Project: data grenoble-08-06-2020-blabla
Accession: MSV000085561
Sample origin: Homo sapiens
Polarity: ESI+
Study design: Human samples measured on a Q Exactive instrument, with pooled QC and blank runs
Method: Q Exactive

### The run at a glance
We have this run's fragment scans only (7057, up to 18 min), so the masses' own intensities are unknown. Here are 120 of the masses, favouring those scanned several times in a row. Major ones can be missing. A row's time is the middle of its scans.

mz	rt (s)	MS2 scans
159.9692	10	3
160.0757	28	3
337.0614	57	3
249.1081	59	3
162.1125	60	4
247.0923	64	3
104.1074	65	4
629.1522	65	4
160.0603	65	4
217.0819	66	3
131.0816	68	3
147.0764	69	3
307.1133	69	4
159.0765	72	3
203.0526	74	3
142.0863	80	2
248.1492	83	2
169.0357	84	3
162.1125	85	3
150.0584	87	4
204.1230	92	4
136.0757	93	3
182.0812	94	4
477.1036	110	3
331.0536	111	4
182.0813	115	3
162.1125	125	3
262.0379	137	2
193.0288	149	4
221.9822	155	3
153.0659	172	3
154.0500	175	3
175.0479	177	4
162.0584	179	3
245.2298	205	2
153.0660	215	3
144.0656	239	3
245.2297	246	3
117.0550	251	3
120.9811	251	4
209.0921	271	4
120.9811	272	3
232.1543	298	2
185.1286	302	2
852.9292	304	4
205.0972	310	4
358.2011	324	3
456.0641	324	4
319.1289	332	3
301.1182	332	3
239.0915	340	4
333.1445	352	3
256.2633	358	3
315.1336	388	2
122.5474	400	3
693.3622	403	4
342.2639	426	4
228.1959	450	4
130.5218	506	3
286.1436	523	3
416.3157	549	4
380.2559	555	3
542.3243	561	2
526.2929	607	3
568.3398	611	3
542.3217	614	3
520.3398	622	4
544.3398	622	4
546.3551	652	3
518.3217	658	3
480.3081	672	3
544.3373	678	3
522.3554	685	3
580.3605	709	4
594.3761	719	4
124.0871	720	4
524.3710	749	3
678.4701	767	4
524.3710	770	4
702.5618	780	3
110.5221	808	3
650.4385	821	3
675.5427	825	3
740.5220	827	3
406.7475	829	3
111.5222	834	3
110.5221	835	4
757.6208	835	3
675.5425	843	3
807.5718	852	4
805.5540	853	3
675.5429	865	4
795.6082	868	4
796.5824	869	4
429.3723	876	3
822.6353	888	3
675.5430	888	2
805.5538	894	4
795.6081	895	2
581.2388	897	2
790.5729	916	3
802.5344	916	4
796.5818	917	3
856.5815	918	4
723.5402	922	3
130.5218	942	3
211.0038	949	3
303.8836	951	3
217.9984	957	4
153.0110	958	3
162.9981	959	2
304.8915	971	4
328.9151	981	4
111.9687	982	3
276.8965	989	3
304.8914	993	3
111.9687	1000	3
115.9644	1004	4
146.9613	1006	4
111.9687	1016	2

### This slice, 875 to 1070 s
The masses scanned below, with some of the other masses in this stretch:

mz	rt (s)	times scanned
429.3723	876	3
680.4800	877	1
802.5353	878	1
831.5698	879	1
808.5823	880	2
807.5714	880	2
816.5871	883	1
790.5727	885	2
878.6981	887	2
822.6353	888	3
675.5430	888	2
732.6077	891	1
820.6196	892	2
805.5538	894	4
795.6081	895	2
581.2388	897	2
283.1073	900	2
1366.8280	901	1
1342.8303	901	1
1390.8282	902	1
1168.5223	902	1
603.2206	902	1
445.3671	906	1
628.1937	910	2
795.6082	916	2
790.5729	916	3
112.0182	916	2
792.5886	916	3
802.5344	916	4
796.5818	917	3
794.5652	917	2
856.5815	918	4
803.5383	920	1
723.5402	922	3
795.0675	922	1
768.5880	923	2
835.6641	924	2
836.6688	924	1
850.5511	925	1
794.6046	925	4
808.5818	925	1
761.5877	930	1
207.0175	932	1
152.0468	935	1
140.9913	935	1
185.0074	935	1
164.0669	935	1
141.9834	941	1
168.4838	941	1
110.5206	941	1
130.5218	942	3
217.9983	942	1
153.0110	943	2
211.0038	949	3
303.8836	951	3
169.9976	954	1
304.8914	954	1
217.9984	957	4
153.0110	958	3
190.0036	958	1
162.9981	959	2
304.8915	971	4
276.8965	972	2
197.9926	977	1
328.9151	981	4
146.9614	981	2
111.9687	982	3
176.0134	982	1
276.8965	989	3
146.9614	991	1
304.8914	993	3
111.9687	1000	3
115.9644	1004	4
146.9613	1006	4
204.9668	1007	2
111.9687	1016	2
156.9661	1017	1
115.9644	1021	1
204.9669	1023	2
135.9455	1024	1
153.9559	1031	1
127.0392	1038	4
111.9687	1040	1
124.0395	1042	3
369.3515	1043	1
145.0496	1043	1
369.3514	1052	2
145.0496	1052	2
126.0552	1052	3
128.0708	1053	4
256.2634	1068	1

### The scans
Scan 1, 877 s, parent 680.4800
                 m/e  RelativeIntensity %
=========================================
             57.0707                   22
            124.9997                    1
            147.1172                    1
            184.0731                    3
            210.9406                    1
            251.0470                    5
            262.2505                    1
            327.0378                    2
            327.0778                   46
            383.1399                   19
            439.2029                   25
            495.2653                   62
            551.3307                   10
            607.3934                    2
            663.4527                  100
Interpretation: Assigned product ions: 551.3307 C34H48O4P+, 251.0470 C12H12O4P+, 57.0707 C4H9+. Best ion formula, uncertain: C42H67NO4P+.

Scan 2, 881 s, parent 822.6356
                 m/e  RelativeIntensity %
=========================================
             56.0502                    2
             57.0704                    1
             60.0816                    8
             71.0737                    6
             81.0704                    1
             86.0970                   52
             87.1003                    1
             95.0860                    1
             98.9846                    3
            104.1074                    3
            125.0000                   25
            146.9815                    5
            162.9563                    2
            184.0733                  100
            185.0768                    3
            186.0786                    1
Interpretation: Likely the lipid PC O-40:5 (C48H88NO7P, [M+H]+).

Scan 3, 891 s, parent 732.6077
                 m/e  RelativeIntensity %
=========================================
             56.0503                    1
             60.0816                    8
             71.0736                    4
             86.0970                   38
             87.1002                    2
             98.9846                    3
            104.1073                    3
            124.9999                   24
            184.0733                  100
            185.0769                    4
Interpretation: Ion formula C41H84N2O6P+; adduct and structure open. What was isolated is the M+1 isotope of that ion.

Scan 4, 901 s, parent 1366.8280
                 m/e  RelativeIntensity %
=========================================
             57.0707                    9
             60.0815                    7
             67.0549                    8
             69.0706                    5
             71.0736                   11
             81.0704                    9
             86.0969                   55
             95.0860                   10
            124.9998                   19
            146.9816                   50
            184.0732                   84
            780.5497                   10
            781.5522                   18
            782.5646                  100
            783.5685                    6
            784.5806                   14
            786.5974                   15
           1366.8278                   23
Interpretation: Fragments with one fitting formula: 95.0860 C7H11+, 86.0969 C5H12N+, 81.0704 C6H9+, 67.0549 C5H7+, 60.0815 C3H10N+.

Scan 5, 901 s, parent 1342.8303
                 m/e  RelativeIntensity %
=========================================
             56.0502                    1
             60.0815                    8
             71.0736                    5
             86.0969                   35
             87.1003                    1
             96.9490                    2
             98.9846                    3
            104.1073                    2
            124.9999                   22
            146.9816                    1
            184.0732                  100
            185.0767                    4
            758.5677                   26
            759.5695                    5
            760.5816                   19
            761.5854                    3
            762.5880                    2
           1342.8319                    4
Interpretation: Fragments with one fitting formula: 86.0969 C5H12N+, 60.0815 C3H10N+.

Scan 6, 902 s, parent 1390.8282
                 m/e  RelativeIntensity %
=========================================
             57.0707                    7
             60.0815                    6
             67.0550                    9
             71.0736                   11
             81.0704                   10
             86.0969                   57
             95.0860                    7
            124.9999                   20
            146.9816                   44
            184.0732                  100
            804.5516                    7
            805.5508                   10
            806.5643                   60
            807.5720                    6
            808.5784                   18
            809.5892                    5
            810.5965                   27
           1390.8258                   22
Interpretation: Fragments with one fitting formula: 95.0860 C7H11+, 86.0969 C5H12N+, 81.0704 C6H9+, 67.0550 C5H7+.

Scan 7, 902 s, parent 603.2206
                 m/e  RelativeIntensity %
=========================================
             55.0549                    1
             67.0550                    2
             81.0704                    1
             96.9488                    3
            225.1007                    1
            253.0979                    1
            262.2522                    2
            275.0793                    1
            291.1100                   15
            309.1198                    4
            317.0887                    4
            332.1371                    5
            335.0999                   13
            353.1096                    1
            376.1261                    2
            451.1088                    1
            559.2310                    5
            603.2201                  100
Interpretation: Best ion formula, uncertain: C33H32N4NaO6+. Another ion of the same compound would help confirm this.

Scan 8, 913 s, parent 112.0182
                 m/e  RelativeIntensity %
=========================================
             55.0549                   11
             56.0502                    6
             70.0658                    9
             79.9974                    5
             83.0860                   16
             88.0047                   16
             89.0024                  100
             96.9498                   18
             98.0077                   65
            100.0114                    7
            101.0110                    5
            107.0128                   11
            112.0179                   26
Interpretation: No annotation.

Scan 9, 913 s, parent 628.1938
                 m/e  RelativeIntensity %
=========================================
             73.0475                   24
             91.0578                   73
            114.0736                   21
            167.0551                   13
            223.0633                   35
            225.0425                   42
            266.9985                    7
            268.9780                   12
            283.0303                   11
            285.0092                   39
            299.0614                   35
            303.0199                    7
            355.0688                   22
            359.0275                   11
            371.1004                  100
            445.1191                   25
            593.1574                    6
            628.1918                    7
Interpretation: Reads as siloxane background ion.

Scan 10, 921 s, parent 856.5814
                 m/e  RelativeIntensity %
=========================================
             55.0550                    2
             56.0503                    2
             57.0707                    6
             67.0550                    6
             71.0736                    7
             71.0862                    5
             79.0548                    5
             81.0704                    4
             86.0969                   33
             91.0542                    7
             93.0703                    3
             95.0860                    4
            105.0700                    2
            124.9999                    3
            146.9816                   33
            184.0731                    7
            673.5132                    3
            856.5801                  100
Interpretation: Fragments with one fitting formula: 91.0542 C7H7+, 86.0969 C5H12N+, 79.0548 C6H7+, 71.0862 C5H11+, 67.0550 C5H7+. Commonly read as 91.0542 (benzyl or tropylium), though other structures fit.

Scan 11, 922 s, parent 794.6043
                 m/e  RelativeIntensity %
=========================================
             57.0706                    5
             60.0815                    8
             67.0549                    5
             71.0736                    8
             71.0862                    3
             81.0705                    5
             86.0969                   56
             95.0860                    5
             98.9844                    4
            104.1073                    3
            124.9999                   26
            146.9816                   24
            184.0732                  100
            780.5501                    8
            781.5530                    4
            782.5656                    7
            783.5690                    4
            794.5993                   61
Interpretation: Fragments with one fitting formula: 95.0860 C7H11+, 86.0969 C5H12N+.

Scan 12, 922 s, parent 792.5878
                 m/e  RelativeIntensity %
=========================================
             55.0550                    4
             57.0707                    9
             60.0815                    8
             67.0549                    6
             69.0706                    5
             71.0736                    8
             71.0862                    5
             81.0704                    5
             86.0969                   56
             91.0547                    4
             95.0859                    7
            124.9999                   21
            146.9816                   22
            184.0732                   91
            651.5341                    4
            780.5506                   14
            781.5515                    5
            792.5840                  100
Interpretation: Fragments with one fitting formula: 95.0859 C7H11+, 86.0969 C5H12N+, 81.0704 C6H9+, 71.0862 C5H11+, 67.0549 C5H7+.

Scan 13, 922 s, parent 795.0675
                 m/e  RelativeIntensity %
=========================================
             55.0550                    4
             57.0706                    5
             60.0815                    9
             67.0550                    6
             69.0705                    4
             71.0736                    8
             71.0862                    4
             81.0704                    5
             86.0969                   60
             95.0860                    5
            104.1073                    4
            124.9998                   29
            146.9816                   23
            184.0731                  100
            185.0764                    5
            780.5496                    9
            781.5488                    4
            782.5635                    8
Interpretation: Fragments with one fitting formula: 86.0969 C5H12N+, 81.0704 C6H9+, 67.0550 C5H7+, 60.0815 C3H10N+.

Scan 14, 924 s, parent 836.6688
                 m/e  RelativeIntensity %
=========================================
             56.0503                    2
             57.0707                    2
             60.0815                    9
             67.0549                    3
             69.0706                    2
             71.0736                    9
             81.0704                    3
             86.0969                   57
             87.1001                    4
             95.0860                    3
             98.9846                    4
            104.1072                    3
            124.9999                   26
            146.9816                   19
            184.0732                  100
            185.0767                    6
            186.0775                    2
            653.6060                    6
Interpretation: Best ion formula, uncertain: C47H93N2NaO6P+. What was isolated is the M+1 isotope of that ion.

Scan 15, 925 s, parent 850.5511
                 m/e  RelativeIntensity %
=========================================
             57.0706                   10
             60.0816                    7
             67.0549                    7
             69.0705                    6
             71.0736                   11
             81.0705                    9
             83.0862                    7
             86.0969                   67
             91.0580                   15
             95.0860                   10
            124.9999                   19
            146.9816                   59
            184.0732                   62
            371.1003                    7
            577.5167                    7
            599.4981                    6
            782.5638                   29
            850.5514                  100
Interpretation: Fragments with one fitting formula: 95.0860 C7H11+, 86.0969 C5H12N+, 83.0862 C6H11+, 81.0705 C6H9+, 67.0549 C5H7+.

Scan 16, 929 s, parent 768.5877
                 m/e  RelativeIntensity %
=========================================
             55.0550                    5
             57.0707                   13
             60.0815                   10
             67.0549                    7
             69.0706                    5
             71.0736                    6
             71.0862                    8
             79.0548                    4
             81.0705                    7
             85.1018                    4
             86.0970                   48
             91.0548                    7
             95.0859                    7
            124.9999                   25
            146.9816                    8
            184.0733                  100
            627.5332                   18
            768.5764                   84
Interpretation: Best ion formula, uncertain: C44H83NO7P+.

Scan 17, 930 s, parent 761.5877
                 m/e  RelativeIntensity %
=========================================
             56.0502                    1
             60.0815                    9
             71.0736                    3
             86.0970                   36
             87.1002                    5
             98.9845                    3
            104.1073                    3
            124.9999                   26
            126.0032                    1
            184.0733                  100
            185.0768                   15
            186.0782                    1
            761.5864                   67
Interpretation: Ion formula C42H83NO8P+; adduct and structure open. What was isolated is the M+1 isotope of that ion.

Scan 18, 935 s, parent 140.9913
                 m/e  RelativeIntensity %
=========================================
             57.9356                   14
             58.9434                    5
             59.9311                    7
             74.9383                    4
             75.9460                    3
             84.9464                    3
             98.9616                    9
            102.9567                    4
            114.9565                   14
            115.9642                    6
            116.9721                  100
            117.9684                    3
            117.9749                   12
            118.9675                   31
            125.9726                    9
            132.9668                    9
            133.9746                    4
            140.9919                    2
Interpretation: Reads as inorganic or metal-containing ion.

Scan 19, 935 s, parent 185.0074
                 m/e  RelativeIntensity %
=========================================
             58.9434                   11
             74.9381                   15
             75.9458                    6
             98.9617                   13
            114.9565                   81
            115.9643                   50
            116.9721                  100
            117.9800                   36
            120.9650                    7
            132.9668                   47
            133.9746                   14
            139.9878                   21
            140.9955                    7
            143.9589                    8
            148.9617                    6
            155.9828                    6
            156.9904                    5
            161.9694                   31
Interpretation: Reads as inorganic or metal-containing ion.

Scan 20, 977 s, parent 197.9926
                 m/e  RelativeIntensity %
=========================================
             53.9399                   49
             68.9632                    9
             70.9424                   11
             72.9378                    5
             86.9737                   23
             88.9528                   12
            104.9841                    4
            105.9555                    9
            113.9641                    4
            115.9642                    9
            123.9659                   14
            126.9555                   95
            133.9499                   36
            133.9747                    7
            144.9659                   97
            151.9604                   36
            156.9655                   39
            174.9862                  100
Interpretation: Reads as inorganic or metal-containing ion.

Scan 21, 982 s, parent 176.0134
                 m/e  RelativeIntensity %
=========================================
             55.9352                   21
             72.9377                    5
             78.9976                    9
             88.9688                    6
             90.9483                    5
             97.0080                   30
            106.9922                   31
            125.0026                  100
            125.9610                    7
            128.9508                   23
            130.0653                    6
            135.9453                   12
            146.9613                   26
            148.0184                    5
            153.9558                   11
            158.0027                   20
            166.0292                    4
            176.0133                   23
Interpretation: Mass differences fit H2O to 158.0027.

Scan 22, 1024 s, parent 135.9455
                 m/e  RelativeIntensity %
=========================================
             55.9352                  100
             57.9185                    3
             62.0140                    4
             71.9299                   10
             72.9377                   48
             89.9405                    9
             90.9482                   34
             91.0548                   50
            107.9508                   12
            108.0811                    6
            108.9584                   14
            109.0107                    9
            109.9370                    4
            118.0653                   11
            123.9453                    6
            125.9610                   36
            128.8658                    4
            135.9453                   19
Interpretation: Reads as inorganic or metal-containing ion.

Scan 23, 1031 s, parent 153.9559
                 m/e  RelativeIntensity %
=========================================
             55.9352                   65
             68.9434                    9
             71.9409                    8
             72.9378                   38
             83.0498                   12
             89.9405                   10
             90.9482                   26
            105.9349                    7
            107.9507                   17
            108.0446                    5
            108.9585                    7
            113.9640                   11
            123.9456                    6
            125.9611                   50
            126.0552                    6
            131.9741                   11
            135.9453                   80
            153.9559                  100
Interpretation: Reads as inorganic or metal-containing ion.

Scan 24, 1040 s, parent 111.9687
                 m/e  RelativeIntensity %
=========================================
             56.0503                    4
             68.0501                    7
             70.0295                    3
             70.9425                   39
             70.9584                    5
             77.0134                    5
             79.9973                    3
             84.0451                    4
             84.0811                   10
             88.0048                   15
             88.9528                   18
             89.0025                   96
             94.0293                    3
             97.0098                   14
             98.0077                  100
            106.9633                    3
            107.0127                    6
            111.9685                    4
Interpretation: Unknown.

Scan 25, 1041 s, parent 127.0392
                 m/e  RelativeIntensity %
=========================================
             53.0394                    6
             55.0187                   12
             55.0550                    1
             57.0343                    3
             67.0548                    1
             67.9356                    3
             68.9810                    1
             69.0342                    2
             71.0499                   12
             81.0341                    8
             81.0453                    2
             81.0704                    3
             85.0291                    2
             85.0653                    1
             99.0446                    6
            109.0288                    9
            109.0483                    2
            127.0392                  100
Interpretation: Assigned product ions: 109.0288 C6H5O2+, 71.0499 C4H7O+, 55.0187 C3H3O+. Ion formula C6H7O3+; adduct and structure open.

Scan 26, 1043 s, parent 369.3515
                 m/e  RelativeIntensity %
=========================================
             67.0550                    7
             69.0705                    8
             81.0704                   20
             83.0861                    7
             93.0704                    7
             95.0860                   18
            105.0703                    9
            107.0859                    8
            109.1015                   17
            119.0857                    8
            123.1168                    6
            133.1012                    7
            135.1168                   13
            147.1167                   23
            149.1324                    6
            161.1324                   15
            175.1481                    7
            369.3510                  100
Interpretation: Peaks explained: 147.1167 C11H15+, 81.0704 C6H9+. Ion formula C27H45+; adduct and structure open. Likely class: Steroids and steroid derivatives.
Chance of each structure: Cholestan-3-One, CC(C)CCCC(C)C1CCC2C3CCC4CC(=O)CCC4(C)C3CCC12C as [M+H-H2O]+ (18%); 5-beta-cholestan-3-beta,6-beta-diol, CC(C)CCCC(C)C1CCC2C3CC(O)C4CC(O)CCC4(C)C3CCC12C as [M+H-2H2O]+ (7%); 5beta-cholestane-3alpha,7alpha-diol, CC(C)CCCC(C)C1CCC2C3C(O)CC4CC(O)CCC4(C)C3CCC12C as [M+H-2H2O]+ (6%); 5alpha-Hydroxycholesterol, CC(C)CCCC(C)C1CCC2C3CCC4(O)CC(O)CCC4(C)C3CCC12C as [M+H-2H2O]+ (6%); CC(C)CCCC(C)C1CCC2C3CCC4CC(O)CC(O)C4(C)C3CCC12C as [M+H-2H2O]+ (5%); not listed (58%)

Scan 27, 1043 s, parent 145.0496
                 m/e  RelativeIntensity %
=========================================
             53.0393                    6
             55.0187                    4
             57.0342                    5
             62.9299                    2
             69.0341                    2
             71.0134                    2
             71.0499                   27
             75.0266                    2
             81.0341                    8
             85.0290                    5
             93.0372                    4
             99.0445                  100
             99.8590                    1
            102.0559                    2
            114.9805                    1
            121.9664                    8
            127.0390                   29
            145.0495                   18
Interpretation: Assigned ions: 127.0390 C6H7O3+, 99.0445 C5H7O2+, 81.0341 C5H5O+, 71.0499 C4H7O+. Ion formula C6H9O4+; adduct and structure open.

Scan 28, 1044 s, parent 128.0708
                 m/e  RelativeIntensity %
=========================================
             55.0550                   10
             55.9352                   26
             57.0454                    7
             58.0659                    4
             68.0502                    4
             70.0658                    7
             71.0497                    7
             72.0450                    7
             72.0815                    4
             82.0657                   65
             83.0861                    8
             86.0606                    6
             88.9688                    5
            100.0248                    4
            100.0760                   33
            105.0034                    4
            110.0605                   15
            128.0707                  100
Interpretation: Peaks explained: 110.0605 C6H8NO+, 100.0760 C5H10NO+, 82.0657 C5H8N+. Ion formula C6H10NO2+; adduct and structure open.

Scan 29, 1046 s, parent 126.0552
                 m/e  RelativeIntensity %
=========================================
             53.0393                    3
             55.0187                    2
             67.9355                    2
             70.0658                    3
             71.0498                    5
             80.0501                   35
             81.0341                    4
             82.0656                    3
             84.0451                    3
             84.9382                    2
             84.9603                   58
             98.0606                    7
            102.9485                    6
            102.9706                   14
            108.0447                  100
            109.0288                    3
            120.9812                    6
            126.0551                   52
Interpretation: C6H8NO2+; most likely C6H7NO2 as [M+H]+. No structure assigned.
Chance of each structure for C6H7NO2 [M+H]+: 4-aminobenzene-1,3-diol, Nc1ccc(O)cc1O (7%); 4-Aminocatechol, Nc1ccc(O)c(O)c1 (7%); 3-aminobenzene-1,2-diol, Nc1cccc(O)c1O (7%); 2-aminobenzene-1,3-diol, Nc1c(O)cccc1O (5%); aminohydroquinone, Nc1cc(O)ccc1O (4%); not listed (70%)

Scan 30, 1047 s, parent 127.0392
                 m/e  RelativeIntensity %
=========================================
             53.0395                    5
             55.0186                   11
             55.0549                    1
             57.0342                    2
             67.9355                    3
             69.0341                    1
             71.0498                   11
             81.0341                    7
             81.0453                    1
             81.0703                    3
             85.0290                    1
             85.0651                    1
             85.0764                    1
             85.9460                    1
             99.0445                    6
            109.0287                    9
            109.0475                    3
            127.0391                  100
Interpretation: Ion formula C6H7O3+; adduct and structure open.

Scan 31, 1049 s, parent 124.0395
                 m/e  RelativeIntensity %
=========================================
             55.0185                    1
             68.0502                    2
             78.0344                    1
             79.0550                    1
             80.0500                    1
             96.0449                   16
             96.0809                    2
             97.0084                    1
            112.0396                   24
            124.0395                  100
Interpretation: Assigned ions: 96.0449 C5H6NO+, 80.0500 C5H6N+, 68.0502 C4H6N+, 55.0185 C3H3O+. Ion formula C6H6NO2+; adduct and structure open.
Chance of each structure for C6H5NO2 [M+H]+: 5-hydroxypyridine-2-carbaldehyde, O=Cc1ccc(O)cn1 (5%); 3-hydroxypyridine-2-carbaldehyde, O=Cc1ncccc1O (4%); 4-oxo-1H-pyridine-2-carbaldehyde, O=Cc1cc(=O)cc[nH]1 (4%); [1,3]dioxolo[4,5-b]pyridine, c1cnc2c(c1)OCO2 (4%); not listed (83%)

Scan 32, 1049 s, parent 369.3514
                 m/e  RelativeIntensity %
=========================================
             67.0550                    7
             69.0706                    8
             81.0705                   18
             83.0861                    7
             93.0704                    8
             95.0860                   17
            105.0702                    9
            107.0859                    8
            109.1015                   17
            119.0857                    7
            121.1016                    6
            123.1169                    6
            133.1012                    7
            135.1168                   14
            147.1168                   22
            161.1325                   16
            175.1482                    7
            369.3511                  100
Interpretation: Ion formula C27H45+; adduct and structure open. Likely class: Steroids and steroid derivatives.

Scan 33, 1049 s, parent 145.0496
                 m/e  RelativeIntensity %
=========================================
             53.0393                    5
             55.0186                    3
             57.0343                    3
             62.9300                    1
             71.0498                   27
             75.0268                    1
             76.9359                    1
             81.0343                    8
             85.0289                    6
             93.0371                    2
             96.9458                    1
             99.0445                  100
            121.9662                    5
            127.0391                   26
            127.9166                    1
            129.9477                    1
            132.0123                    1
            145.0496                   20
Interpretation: Ion formula C6H9O4+; adduct and structure open.

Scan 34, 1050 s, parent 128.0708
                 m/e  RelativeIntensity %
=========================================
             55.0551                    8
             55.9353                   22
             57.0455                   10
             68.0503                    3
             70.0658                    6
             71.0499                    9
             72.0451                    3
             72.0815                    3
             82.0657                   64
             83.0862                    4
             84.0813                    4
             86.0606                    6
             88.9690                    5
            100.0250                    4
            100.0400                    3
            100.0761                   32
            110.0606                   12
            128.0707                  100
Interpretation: Ion formula C6H10NO2+; adduct and structure open.

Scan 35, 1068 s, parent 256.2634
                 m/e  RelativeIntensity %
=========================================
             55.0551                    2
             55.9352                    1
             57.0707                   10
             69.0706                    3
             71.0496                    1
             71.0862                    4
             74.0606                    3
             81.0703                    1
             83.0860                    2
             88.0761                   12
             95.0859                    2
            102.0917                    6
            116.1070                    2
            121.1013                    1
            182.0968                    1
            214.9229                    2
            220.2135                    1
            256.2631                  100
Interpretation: Likely Palmitamide, CCCCCCCCCCCCCCCC(N)=O or a close isomer (C16H33NO, [M+H]+).
Chance of each structure for C16H33NO [M+H]+: Palmitamide, CCCCCCCCCCCCCCCC(N)=O (42%); not listed (58%)

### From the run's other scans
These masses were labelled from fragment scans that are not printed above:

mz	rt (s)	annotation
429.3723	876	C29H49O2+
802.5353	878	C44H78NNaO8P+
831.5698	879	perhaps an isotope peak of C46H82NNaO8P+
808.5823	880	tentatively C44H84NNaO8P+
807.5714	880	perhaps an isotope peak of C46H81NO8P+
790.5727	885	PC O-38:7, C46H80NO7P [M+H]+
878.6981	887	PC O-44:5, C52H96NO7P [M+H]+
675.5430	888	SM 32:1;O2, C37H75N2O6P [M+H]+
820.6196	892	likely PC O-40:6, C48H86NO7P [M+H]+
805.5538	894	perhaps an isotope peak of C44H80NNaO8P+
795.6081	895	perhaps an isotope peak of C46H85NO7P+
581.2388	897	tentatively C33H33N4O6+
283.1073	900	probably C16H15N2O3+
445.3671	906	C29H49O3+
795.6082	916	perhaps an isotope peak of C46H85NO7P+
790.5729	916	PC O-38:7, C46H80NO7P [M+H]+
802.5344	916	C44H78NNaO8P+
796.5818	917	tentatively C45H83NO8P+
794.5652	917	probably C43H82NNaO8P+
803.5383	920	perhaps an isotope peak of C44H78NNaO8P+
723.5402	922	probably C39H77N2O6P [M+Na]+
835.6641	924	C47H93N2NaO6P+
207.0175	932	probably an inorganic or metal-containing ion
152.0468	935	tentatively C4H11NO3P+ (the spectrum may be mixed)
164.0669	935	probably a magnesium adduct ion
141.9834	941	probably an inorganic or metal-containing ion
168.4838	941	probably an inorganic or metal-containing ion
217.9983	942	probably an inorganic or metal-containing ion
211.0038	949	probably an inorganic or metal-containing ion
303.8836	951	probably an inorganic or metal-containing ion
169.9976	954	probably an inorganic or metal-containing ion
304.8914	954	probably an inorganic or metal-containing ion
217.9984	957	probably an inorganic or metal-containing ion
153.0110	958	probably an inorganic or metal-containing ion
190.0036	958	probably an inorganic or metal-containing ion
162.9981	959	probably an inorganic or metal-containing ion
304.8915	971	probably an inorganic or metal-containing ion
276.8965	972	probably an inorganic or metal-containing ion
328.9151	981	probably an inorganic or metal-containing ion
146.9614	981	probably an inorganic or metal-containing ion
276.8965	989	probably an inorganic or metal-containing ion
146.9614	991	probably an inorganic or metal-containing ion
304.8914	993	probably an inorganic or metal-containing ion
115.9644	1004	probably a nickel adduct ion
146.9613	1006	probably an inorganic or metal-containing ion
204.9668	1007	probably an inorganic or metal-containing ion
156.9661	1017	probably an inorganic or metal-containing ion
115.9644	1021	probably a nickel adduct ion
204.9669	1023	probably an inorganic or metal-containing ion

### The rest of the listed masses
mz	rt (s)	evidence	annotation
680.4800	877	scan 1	tentatively C42H67NO4P+
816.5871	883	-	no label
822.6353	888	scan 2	likely PC O-40:5, C48H88NO7P [M+H]+
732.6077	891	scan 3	perhaps an isotope peak of C41H84N2O6P+
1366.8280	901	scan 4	no label
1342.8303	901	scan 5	no label
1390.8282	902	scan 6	no label
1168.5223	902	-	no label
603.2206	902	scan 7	tentatively C33H32N4NaO6+
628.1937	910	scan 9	probably a siloxane background ion
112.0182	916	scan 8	no label
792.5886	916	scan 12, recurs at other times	no label (perhaps background, or a peak's tail)
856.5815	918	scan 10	no label
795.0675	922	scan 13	no label
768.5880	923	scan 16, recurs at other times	tentatively C44H83NO7P+ (perhaps background, or a peak's tail)
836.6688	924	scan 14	perhaps an isotope peak of C47H93N2NaO6P+
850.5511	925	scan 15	no label
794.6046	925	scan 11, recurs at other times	no label (perhaps background, or a peak's tail)
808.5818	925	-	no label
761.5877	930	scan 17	perhaps an isotope peak of C42H83NO8P+
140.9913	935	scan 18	probably an inorganic or metal-containing ion
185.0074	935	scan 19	probably an inorganic or metal-containing ion
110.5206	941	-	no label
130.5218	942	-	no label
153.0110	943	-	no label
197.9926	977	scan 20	probably an inorganic or metal-containing ion
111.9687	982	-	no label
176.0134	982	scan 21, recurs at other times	no label (perhaps background, or a peak's tail)
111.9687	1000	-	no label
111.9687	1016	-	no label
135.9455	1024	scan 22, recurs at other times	probably an inorganic or metal-containing ion (perhaps background, or a peak's tail)
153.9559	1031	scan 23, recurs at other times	probably an inorganic or metal-containing ion (perhaps background, or a peak's tail)
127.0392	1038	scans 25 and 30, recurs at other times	C6H7O3+ (perhaps background, or a peak's tail)
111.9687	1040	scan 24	no label
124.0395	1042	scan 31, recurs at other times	C6H6NO2+ (perhaps background, or a peak's tail)
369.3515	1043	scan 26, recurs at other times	C27H45+ (perhaps background, or a peak's tail)
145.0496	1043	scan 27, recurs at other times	C6H9O4+ (perhaps background, or a peak's tail)
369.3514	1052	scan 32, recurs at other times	C27H45+ (perhaps background, or a peak's tail)
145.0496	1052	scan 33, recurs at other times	C6H9O4+ (perhaps background, or a peak's tail)
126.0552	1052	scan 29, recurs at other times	probably C6H7NO2 [M+H]+ (perhaps background, or a peak's tail)
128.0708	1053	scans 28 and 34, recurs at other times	C6H10NO2+ (perhaps background, or a peak's tail)
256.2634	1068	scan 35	likely Palmitamide or an isomer, C16H33NO [M+H]+, usually a lab contaminant